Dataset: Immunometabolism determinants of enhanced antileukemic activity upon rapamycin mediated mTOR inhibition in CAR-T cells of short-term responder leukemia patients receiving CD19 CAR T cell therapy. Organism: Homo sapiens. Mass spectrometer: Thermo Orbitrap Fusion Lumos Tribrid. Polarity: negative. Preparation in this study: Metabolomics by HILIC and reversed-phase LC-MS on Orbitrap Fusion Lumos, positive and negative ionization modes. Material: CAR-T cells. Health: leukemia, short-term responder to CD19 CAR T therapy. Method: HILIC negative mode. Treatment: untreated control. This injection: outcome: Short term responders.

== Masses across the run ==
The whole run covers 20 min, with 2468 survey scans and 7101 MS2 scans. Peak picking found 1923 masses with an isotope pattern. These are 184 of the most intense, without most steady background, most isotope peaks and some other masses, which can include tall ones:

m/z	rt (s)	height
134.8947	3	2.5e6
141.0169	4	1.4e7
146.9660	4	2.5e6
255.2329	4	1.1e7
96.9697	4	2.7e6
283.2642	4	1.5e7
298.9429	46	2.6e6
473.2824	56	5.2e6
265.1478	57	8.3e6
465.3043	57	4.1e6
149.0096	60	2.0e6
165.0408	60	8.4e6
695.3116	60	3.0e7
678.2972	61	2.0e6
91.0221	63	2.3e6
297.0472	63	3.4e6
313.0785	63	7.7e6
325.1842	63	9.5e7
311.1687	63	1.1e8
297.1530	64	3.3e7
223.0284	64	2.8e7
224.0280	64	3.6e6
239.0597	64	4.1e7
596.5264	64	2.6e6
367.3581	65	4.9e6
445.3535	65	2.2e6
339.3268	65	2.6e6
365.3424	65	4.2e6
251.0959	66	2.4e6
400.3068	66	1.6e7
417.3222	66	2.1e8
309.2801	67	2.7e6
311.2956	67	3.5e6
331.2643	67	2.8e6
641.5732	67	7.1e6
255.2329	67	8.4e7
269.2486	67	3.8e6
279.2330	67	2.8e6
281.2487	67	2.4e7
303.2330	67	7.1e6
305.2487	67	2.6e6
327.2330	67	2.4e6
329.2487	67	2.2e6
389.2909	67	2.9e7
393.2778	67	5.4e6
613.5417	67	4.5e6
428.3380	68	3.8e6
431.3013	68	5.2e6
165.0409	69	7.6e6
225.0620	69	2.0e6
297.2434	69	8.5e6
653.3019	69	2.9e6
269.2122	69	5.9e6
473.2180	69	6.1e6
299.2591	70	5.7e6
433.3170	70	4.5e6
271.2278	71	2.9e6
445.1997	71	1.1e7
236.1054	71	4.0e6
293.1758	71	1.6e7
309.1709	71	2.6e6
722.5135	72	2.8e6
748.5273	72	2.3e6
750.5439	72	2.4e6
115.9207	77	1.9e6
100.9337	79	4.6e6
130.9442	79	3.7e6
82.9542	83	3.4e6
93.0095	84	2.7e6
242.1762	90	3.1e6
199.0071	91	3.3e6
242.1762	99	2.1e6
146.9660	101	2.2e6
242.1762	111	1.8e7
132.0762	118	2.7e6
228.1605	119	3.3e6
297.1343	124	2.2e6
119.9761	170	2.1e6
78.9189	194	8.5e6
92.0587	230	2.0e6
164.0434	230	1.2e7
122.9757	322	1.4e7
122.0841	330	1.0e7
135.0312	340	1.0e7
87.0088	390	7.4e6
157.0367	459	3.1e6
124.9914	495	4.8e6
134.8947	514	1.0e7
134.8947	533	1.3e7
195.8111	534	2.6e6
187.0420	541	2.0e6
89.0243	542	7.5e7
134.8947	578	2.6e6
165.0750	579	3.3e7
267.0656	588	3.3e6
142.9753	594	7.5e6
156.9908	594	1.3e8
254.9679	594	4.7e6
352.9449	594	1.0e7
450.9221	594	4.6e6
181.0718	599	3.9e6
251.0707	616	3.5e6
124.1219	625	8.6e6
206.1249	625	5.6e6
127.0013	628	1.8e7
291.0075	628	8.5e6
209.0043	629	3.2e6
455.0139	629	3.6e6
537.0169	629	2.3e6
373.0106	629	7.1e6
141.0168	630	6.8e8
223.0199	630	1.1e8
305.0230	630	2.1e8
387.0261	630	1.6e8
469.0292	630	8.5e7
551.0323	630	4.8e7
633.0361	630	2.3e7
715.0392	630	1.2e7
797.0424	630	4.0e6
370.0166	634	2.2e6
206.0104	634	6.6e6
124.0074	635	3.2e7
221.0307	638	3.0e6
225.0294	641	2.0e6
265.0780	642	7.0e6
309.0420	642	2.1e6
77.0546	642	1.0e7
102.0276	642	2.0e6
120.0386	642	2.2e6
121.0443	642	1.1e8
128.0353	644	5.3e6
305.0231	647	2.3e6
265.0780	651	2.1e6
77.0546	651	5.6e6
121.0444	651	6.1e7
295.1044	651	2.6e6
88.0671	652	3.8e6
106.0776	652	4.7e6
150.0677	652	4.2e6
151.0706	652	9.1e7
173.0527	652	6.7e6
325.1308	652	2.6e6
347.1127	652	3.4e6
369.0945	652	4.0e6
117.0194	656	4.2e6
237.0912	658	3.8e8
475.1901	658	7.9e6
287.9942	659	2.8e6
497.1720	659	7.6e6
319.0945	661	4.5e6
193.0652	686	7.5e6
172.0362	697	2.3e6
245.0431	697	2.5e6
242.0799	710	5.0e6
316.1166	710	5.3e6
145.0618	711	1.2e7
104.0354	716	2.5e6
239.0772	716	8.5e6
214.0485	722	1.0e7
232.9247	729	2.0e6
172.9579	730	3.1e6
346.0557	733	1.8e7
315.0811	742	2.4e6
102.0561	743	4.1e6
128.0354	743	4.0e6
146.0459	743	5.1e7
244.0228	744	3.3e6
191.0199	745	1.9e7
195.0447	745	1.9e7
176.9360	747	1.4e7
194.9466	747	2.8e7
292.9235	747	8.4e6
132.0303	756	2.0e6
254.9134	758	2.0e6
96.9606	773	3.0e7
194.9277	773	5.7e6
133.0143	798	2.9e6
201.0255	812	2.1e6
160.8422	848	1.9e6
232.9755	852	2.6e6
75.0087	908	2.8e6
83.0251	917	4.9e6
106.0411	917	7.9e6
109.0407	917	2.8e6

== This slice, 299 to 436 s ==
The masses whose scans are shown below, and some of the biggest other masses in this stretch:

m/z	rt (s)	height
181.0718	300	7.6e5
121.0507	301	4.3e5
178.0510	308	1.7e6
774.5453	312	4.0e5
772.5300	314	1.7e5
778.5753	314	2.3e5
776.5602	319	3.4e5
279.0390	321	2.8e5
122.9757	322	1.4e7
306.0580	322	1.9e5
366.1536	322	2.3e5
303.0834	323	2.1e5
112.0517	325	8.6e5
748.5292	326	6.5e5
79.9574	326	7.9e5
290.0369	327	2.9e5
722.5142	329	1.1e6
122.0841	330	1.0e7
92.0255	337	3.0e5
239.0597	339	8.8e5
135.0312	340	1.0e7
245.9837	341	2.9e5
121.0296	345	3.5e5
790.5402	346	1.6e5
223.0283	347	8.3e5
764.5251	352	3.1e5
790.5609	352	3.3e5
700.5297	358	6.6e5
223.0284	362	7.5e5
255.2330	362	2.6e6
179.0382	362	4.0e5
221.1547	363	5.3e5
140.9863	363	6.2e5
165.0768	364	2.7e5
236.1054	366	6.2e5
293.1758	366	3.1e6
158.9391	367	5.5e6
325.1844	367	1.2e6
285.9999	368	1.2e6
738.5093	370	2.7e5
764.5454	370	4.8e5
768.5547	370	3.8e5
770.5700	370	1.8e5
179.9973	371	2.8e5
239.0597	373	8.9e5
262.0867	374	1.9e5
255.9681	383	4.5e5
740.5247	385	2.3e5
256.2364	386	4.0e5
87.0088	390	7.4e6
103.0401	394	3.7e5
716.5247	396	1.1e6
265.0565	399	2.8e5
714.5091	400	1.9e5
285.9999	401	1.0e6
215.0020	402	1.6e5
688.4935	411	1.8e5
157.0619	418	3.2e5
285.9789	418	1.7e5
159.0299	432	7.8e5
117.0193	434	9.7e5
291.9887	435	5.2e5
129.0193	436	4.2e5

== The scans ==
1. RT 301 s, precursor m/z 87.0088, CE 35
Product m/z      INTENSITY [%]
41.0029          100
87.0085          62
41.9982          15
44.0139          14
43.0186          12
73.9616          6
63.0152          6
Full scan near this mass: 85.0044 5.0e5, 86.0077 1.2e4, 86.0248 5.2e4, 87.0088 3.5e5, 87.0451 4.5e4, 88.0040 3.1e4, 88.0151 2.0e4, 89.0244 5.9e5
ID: Ion formula C3H3O3-; adduct and structure open. Confidence 1.00.
Peaks: 41.0029 = C2HO- (CH2O2 lost) | 43.0186 = C2H3O- (CO2 lost) | 87.0085 = C3H3O3- (precursor)

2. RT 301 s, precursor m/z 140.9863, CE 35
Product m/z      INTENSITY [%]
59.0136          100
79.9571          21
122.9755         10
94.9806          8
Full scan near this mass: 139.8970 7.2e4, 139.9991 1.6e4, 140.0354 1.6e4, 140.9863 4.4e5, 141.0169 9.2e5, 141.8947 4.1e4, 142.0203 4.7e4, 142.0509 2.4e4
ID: Ion formula C2H5O5S-; adduct and structure open. Confidence 1.00.
Peaks: 59.0136 = C2H3O2- (H2O3S lost) | 94.9806 = CH3O3S- (CH2O2 lost) | 122.9755 = C2H3O4S- (H2O lost)

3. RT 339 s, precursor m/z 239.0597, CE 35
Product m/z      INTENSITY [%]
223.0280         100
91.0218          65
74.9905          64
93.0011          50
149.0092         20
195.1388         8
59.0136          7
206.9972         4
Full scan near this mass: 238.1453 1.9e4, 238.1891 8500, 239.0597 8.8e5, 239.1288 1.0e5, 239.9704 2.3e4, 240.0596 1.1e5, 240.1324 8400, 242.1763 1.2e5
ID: Formula candidates: C8H15O6S- 0.88. Top candidate: [M-H]- of C8H16O6S. Assuming C8H15O6S-: assigned product ions: 223.0280 C7H11O6S-, 149.0092 C4H5O6-, 93.0011 C2H5O2S-, 91.0218 C3H7OS-, 74.9905 C2H3OS-, 59.0136 C2H3O2-. Precursor loses C6H10O4 to 93.0011.

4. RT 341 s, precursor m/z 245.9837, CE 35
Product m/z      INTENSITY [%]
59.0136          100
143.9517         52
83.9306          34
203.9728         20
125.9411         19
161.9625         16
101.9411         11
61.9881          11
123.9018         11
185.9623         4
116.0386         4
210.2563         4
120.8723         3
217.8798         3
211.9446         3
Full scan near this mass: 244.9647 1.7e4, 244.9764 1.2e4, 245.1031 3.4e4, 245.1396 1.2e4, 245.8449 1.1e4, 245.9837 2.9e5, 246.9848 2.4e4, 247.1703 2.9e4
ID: Likely inorganic or metal-containing ion. Confidence 0.80.

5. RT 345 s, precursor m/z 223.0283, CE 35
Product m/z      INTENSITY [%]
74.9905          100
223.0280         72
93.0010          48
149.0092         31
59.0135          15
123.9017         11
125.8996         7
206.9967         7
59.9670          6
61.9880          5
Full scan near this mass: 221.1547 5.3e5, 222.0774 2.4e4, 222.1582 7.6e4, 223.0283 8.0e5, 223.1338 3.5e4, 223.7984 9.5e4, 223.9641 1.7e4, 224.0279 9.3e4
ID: Formula candidates: C7H11O6S- 0.88. Top candidate: [M-H]- of C7H12O6S. Assuming C7H11O6S-: assigned product ions: 206.9967 C6H7O6S-, 149.0092 C4H5O6-, 93.0010 C2H5O2S-, 74.9905 C2H3OS-, 59.0135 C2H3O2-.

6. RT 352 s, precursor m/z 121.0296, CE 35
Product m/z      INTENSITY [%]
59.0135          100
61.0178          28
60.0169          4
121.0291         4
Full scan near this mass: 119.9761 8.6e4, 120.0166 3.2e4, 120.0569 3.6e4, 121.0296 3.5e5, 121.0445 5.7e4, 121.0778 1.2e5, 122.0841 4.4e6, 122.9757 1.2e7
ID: Unknown.

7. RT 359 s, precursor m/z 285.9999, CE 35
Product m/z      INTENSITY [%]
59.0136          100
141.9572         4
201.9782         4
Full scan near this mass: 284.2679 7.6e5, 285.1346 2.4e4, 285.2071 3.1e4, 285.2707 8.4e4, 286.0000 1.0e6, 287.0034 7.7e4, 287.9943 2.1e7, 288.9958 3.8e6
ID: Formula candidates: C6H10ClN3O6P- 0.19; C5H10N3O7P2- 0.12. Low-mass fragments fit 59.0136 C2H3O2-.

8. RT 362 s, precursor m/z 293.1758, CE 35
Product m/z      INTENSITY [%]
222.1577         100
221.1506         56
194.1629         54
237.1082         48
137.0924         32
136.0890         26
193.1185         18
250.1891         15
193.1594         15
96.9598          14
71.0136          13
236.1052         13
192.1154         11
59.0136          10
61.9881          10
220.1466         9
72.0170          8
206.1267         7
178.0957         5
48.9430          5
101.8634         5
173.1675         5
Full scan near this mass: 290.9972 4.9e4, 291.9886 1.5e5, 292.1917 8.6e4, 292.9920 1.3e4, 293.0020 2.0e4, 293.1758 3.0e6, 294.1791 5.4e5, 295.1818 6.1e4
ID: Ion formula probably C17H25O4-. Much of the strong signal is not assigned to this ion.

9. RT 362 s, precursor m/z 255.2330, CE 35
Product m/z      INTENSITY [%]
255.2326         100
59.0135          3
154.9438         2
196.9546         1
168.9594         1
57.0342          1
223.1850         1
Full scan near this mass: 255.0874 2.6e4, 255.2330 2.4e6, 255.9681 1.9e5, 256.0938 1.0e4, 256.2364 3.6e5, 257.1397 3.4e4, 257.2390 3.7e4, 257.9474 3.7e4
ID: Ion formula C16H31O2-; adduct and structure open. A better scan would help confirm this.

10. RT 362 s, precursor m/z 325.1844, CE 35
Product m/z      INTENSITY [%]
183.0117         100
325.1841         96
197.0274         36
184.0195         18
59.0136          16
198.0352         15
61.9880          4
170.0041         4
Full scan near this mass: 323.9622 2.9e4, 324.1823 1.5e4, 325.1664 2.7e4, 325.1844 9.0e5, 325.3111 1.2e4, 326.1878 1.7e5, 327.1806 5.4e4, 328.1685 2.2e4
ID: [M-H]- of C18H30O3S; a weak lead is 4-dodecan-6-ylbenzenesulfonic acid, CCCCCCC(CCCCC)c1ccc(S(=O)(=O)O)cc1 or something close to it. Confidence 0.52. Likely class: Benzene and substituted derivatives.
Peaks: 59.0136 = C2H3O2- | 183.0117 = C8H7O3S- (C10H22 lost) | 184.0195 = C8H8O3S-• | 197.0274 = C9H9O3S- (C9H20 lost) | 198.0352 = C9H10O3S-• | 325.1841 = C18H29O3S- (precursor)

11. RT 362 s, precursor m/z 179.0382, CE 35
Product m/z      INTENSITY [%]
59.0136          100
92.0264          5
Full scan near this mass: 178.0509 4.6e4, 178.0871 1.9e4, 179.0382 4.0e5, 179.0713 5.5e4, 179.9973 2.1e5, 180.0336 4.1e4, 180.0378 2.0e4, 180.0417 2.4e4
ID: Formula candidates: C6H11O4S- 0.71. Top candidate: [M-H]- of C6H12O4S. Low-mass fragments fit 59.0136 C2H3O2-.

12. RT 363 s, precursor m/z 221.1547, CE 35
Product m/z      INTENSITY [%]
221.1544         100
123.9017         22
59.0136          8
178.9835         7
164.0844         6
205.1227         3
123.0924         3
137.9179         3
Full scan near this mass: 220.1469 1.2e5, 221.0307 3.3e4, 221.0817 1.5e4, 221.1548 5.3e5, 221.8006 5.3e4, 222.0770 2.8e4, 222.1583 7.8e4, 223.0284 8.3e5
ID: Likely formula C14H22O2 ([M-H]-, ion C14H21O2-).

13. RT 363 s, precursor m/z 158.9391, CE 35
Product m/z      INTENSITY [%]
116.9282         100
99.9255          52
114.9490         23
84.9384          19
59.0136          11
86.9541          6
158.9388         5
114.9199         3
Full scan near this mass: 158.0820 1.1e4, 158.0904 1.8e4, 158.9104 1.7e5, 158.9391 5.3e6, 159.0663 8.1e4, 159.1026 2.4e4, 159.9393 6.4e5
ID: Likely inorganic or metal-containing ion. Confidence 0.80.

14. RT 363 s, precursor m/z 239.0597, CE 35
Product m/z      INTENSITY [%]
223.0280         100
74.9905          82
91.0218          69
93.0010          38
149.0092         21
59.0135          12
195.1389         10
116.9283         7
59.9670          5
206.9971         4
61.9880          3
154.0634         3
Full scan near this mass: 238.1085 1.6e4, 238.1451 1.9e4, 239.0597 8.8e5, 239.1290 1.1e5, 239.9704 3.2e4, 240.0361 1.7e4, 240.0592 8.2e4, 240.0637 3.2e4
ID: Formula candidates: C8H15O6S- 0.89. Top candidate: [M-H]- of C8H16O6S. Assuming C8H15O6S-: assigned product ions: 223.0280 C7H11O6S-, 149.0092 C4H5O6-, 93.0010 C2H5O2S-, 91.0218 C3H7OS-, 74.9905 C2H3OS-, 59.0135 C2H3O2-. Precursor loses C6H10O4 to 93.0010.

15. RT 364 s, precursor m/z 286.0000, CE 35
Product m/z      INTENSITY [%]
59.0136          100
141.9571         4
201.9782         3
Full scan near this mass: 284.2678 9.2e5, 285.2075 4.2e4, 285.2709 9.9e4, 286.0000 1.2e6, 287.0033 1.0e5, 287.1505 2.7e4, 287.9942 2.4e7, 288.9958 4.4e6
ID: Formula candidates: C6H10ClN3O6P- 0.14; C5H10N3O7P2- 0.10. Low-mass fragments fit 59.0136 C2H3O2-.

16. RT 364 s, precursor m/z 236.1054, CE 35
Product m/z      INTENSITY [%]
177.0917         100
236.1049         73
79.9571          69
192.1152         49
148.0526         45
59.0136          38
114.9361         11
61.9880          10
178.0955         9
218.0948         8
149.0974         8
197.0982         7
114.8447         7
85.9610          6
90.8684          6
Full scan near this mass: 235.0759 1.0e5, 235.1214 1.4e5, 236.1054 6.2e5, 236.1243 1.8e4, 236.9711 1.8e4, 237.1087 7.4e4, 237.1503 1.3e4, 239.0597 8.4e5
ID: Precursor loses CO2 to 192.1152. Low-mass fragments fit 59.0136 C2H3O2-.

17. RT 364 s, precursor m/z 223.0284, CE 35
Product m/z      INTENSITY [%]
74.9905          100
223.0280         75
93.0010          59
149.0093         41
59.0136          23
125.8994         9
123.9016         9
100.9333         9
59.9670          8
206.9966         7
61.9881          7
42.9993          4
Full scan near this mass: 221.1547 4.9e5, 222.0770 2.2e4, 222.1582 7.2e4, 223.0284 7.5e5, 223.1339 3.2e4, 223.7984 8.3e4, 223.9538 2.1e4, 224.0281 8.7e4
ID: Formula candidates: C7H11O6S- 0.88. Top candidate: [M-H]- of C7H12O6S. Assuming C7H11O6S-: assigned product ions: 206.9966 C6H7O6S-, 149.0093 C4H5O6-, 93.0010 C2H5O2S-, 74.9905 C2H3OS-, 59.0136 C2H3O2-.

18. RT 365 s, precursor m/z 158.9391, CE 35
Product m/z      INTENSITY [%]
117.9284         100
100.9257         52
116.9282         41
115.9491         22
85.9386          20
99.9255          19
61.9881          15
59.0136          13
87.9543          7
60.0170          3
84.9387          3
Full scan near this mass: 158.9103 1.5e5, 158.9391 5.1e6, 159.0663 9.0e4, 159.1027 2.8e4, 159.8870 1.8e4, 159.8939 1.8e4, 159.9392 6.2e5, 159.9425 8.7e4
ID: Likely inorganic or metal-containing ion. Confidence 0.80.

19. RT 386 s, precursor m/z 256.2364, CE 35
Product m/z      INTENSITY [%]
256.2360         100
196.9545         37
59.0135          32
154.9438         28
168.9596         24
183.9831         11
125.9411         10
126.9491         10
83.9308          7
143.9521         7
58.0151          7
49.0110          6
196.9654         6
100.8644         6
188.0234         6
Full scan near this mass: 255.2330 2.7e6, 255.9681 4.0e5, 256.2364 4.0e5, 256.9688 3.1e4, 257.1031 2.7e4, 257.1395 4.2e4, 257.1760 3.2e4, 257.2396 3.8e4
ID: Ion formula C16H31O2-; adduct and structure open. The selected precursor is its M+1 isotope peak. The spectrum may be mixed.

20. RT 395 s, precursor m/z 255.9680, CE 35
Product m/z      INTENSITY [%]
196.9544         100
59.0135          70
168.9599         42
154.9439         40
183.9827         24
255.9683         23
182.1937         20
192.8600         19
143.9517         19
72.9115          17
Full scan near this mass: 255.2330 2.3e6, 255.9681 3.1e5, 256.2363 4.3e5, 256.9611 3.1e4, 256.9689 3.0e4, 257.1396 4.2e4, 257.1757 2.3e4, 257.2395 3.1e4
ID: Likely inorganic or metal-containing ion. Confidence 0.80. The spectrum may be mixed.

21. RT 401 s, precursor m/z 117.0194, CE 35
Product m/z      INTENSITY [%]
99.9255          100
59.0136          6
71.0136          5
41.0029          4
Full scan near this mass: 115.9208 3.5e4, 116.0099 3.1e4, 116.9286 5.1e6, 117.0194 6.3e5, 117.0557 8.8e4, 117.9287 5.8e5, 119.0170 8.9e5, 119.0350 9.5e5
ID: Ion formula C4H5O4-; adduct and structure open. Much of the strong signal is not assigned to this ion. The spectrum may be mixed.

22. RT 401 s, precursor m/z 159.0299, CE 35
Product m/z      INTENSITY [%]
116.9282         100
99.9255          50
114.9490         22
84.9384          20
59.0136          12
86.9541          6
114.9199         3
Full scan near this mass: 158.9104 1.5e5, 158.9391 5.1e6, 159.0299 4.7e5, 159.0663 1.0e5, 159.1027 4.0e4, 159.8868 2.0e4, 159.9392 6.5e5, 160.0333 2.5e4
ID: Ion formula C6H7O5-; adduct and structure open. Much of the strong signal is not assigned to this ion. The spectrum may be mixed.

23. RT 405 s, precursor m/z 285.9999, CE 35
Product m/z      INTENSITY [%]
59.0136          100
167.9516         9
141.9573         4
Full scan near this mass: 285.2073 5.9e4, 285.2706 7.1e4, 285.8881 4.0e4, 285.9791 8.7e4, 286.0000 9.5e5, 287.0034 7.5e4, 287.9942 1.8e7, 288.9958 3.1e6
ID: Formula candidates: C5H10N3O7P2- 0.20; C6H10ClN3O6P- 0.09. Low-mass fragments fit 59.0136 C2H3O2-.

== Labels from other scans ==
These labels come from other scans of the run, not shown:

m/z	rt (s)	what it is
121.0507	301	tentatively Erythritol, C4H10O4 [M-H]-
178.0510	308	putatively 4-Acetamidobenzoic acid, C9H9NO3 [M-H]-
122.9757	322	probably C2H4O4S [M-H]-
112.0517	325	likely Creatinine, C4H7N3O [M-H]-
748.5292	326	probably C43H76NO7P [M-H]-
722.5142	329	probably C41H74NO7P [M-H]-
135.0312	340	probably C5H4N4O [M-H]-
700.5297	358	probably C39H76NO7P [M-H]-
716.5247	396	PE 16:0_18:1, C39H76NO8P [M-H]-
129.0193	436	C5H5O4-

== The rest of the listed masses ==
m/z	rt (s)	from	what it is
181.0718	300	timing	probably [M+CH3COO]- of the molecule that gives 121.0507 (tentatively Erythritol)
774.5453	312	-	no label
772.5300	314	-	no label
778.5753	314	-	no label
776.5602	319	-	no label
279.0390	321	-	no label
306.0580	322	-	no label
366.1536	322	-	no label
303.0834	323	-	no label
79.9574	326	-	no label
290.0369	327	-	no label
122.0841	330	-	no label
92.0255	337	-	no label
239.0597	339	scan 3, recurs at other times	no label (perhaps background, or a peak's tail)
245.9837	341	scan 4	probably an inorganic or metal-containing ion
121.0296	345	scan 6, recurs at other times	no label (perhaps background, or a peak's tail)
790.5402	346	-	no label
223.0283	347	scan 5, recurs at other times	no label (perhaps background, or a peak's tail)
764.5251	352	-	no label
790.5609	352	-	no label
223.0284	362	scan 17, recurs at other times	no label (perhaps background, or a peak's tail)
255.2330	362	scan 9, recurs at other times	probably C16H31O2- (perhaps background, or a peak's tail)
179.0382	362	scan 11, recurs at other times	no label (perhaps background, or a peak's tail)
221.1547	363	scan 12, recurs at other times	probably C14H22O2 [M-H]- (perhaps background, or a peak's tail)
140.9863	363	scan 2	C2H5O5S-
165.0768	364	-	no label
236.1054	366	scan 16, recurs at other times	no label (perhaps background, or a peak's tail)
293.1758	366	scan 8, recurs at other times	tentatively C17H25O4- (the spectrum may be mixed) (perhaps background, or a peak's tail)
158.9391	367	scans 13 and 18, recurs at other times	probably an inorganic or metal-containing ion (perhaps background, or a peak's tail)
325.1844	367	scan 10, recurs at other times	tentatively 4-dodecan-6-ylbenzenesulfonic acid or an isomer, C18H30O3S [M-H]-, usually a lab contaminant (perhaps background, or a peak's tail)
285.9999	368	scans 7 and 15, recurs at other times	no label (perhaps background, or a peak's tail)
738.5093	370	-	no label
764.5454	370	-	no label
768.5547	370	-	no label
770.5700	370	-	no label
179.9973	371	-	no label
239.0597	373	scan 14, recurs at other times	no label (perhaps background, or a peak's tail)
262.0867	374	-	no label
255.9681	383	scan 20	probably an inorganic or metal-containing ion
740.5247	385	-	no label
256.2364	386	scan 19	perhaps an isotope peak of C16H31O2-
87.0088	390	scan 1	C3H3O3-
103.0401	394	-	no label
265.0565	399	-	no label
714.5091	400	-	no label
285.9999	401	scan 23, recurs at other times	no label (perhaps background, or a peak's tail)
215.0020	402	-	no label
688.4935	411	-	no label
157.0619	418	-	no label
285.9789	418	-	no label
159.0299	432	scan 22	probably C6H7O5- (the spectrum may be mixed)
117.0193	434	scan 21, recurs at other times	probably C4H5O4- (the spectrum may be mixed) (perhaps background, or a peak's tail)
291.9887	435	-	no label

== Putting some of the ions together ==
- At 301 s, 2 masses probably come from one molecule, tentatively Erythritol (C4H10O4): 121.0507 [M-H]- and 181.0718 [M+CH3COO]-.